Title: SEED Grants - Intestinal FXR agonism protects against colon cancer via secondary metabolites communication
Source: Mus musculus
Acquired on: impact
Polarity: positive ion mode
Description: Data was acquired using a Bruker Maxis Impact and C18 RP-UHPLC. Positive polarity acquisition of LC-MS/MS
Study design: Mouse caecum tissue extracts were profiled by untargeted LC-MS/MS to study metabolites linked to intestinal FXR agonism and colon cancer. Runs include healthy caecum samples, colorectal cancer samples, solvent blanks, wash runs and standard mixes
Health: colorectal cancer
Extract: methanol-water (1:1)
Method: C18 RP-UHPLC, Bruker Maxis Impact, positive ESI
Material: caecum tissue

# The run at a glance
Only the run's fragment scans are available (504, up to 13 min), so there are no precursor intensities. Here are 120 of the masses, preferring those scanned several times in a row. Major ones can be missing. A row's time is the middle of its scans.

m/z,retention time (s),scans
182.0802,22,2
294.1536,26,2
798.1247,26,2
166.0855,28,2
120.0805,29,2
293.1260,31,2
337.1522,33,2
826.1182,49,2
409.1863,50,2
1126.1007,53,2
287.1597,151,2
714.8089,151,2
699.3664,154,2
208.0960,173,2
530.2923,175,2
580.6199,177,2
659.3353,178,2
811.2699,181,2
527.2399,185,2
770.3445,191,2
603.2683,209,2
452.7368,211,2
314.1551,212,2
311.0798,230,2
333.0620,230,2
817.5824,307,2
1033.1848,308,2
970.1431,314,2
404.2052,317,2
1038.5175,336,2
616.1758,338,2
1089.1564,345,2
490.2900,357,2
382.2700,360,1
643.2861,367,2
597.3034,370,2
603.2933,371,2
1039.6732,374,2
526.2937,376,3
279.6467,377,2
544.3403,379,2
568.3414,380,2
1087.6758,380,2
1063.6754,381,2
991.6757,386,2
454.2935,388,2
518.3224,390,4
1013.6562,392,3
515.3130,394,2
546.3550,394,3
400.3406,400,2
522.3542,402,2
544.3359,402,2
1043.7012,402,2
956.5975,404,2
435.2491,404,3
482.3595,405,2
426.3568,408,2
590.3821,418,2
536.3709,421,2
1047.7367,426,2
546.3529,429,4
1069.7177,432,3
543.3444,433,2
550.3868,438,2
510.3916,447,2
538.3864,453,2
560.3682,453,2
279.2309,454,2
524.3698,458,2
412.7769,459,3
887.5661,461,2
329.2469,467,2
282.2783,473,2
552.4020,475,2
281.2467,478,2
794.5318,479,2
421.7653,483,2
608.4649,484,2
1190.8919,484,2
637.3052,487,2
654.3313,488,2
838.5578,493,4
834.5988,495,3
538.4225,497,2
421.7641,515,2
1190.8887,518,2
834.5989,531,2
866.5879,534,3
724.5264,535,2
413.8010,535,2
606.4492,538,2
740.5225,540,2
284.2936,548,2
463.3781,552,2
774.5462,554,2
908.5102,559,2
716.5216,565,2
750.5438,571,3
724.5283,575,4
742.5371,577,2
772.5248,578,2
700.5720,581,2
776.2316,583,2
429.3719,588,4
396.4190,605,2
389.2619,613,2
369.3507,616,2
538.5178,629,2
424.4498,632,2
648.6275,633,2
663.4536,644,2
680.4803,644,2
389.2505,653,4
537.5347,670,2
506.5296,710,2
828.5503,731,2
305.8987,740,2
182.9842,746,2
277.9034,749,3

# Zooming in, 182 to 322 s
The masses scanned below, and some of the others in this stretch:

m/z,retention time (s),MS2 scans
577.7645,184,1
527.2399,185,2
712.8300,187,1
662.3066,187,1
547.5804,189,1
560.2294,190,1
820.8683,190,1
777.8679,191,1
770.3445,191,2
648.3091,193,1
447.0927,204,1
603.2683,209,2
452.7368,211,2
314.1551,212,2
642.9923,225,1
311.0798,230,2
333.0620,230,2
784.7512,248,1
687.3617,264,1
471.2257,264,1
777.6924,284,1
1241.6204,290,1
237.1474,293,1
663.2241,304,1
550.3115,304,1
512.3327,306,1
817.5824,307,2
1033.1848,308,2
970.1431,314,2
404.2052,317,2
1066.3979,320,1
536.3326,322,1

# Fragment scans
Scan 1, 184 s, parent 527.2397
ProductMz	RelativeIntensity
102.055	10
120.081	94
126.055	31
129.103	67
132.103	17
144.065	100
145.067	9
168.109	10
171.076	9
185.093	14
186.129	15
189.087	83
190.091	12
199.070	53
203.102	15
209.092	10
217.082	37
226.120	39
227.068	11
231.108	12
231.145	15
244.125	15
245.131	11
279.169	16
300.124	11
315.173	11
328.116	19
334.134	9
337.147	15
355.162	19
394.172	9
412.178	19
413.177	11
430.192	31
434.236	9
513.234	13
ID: Fragments with one fitting formula: 144.065 C6H10NO3+, 129.103 C6H13N2O+, 120.081 C8H10N+, 102.055 C4H8NO2+.

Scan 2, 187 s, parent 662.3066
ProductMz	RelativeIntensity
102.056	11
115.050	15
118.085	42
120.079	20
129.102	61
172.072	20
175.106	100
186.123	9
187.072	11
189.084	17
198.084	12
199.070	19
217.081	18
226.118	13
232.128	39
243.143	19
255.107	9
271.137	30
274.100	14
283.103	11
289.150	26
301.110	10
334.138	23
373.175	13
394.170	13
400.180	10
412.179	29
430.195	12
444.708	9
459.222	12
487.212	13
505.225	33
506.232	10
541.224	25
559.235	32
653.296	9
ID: Fragments with one fitting formula: 118.085 C5H12NO2+, 102.056 C4H8NO2+.

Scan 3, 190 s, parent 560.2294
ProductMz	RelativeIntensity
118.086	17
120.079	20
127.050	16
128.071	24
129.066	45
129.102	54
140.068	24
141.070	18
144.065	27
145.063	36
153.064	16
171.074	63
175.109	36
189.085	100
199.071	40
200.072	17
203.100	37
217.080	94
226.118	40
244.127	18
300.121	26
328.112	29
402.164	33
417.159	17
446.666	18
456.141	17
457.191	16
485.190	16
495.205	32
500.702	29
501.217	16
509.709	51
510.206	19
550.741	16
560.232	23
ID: Fragments with one fitting formula: 144.065 C6H10NO3+, 141.070 C11H9+, 127.050 C5H7N2O2+, 118.086 C5H12NO2+.

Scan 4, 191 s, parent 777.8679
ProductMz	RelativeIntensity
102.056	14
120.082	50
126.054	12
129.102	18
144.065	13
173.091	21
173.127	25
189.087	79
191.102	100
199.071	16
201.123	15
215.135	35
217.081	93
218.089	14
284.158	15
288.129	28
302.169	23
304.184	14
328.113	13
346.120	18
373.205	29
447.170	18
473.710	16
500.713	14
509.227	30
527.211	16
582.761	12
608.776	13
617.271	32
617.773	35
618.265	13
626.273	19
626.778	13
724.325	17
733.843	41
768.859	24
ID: Fragments with one fitting formula: 144.065 C6H10NO3+, 120.082 C8H10N+.

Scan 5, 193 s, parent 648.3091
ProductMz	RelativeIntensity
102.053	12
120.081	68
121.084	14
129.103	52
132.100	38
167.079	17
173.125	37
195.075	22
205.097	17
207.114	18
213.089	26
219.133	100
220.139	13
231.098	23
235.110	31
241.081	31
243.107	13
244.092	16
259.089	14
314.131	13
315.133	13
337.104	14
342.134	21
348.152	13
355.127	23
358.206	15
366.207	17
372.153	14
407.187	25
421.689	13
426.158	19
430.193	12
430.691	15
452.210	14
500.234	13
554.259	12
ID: Fragments with one fitting formula: 129.103 C6H13N2O+, 120.081 C8H10N+.

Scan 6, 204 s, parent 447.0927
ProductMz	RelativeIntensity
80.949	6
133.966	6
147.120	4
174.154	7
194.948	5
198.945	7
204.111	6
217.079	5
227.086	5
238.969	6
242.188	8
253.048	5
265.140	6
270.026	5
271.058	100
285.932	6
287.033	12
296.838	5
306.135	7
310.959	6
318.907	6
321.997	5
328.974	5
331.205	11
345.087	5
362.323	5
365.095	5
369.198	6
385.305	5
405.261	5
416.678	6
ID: The ion is C21H19O11+. Class: Flavonoids.
Candidates for C21H18O11 [M+H]+, with the chance of each: baicalin, O=C(O)C1OC(Oc2cc3oc(-c4ccccc4)cc(=O)c3c(O)c2O)C(O)C(O)C1O: 12%; none of these: 88%

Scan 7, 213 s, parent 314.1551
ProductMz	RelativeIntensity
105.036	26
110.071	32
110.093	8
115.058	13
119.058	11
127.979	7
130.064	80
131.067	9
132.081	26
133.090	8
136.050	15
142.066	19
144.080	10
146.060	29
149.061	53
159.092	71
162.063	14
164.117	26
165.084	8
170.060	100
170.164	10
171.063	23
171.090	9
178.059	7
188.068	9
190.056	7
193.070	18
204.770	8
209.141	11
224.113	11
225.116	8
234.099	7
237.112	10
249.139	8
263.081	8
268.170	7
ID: Fragments with one fitting formula: 144.080 C10H10N+, 142.066 C10H8N+, 132.081 C9H10N+.

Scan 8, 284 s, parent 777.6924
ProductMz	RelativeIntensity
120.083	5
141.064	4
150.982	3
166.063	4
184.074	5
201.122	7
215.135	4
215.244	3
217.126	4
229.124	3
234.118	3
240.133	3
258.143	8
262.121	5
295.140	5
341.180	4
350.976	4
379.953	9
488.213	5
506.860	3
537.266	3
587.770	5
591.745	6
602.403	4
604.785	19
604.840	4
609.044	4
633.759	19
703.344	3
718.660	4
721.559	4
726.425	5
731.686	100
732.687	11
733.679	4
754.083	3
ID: The ion is C47H94NaO6+. Class: Carboxylic acids and derivatives.

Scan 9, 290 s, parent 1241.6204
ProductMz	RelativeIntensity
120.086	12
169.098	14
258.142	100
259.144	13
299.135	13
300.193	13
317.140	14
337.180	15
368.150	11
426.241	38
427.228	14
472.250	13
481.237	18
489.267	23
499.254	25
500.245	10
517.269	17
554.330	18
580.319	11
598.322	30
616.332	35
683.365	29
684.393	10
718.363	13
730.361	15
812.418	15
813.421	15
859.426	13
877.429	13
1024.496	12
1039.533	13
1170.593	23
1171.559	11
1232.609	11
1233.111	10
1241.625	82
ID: Ion formula probably C61H85N12O16+. Class: Peptidomimetics.
Candidates for C61H84N12O16 [M+H]+, with the chance of each: Cc1c2oc3c(C)ccc(C(=O)NC4C(=O)NC(C(C)C)C(=O)N5CCCC5C(=O)N(C)CC(=O)N(C)C(C(C)C)C(=O)OC4C)c3nc-2c(C(=O)NC2C(=O)NC(C(C)C)C(=O)N3CCC3C(=O)N(C)CC(=O)N(C)C(C(C)C)C(=O)OC2C)c(N)c1=O: 40%; Aurantin III, Cc1c2oc3cccc(C(=O)NC4C(O)=NC(C(C)C)C(=O)N5CCCC5C(=O)N(C)CC(=O)N(C)C(C(C)C)C(=O)OC4C)c3nc-2c(C(=O)NC2C(O)=NC(C(C)C)C(=O)N3CCCC3C(=O)N(C)CC(=O)N(C)C(C(C)C)C(=O)OC2C)c(N)c1=O: 4%; none of these: 56%

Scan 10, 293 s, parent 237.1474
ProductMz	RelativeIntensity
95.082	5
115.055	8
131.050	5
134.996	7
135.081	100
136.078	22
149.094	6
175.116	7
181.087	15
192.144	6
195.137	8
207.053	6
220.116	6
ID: Ion formula probably C14H21O3+. Another ion of the same compound would help confirm this.

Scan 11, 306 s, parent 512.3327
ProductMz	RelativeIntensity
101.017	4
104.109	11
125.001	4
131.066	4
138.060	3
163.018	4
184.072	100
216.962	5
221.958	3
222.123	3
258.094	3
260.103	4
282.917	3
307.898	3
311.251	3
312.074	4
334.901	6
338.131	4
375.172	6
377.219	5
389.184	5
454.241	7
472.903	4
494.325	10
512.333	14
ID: Tentatively the lipid LPC 16:0;O (C24H50NO8P, [M+H]+). This scan alone may not settle the call.

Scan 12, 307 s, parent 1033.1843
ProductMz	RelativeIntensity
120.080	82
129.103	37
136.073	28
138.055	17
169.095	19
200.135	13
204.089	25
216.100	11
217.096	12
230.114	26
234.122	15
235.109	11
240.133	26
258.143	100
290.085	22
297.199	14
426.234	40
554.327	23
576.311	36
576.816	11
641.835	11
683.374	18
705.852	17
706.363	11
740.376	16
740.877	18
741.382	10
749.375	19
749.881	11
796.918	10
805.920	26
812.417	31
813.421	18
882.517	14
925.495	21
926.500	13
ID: Fragments with one fitting formula: 129.103 C6H13N2O+, 120.080 C8H10N+.

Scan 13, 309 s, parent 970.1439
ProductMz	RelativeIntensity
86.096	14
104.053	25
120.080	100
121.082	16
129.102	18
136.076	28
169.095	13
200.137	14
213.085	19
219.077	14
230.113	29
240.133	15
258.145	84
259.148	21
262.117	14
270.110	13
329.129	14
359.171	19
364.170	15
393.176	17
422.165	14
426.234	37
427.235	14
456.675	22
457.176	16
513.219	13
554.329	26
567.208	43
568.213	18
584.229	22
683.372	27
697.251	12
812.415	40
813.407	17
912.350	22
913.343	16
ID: Fragments with one fitting formula: 120.080 C8H10N+, 86.096 C5H12N+.

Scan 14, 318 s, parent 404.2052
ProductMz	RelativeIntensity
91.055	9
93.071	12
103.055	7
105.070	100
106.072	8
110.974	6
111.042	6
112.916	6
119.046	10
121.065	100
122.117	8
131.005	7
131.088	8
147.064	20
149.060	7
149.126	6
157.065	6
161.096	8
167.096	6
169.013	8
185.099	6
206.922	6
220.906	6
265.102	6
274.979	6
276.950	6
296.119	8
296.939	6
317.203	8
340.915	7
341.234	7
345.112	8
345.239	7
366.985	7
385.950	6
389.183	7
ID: Ion formula probably C22H30NO6+. This scan alone may not settle the call.

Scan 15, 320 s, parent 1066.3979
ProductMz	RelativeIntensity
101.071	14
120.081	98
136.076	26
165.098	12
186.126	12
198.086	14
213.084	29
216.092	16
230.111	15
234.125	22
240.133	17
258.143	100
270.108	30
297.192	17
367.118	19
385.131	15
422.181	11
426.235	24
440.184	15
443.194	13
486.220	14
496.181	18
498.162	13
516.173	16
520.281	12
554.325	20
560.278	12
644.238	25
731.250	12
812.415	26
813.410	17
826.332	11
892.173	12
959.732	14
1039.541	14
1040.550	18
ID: Fragments with one fitting formula: 120.081 C8H10N+, 101.071 C4H9N2O+.

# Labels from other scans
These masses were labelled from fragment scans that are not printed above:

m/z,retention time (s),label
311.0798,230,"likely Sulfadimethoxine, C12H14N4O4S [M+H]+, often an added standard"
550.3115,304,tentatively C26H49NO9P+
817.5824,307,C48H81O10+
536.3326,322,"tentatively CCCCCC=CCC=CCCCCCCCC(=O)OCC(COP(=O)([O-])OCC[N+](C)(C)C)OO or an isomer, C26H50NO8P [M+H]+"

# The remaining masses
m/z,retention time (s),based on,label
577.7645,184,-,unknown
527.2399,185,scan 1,unknown
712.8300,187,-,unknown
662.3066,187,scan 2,unknown
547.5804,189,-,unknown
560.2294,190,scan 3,unknown
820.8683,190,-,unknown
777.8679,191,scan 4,unknown
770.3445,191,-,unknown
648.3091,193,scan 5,unknown
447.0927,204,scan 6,C21H19O11+
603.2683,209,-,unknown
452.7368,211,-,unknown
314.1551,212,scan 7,unknown
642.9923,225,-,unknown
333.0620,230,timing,"probably [M+Na]+ of the molecule that gives 311.0798 (likely Sulfadimethoxine), often an added standard"
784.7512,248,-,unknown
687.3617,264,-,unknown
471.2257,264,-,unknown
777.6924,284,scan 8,C47H94NaO6+
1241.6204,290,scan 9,tentatively C61H85N12O16+
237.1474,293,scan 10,tentatively C14H21O3+
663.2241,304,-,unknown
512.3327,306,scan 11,"tentatively LPC 16:0;O, C24H50NO8P [M+H]+"
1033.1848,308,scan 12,unknown
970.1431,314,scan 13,unknown
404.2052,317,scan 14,tentatively C22H30NO6+
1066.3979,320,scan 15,unknown

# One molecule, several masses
- At 230 s, 2 masses probably come from one molecule, likely Sulfadimethoxine (C12H14N4O4S), often an added standard: 311.0798 [M+H]+ and 333.0620 [M+Na]+.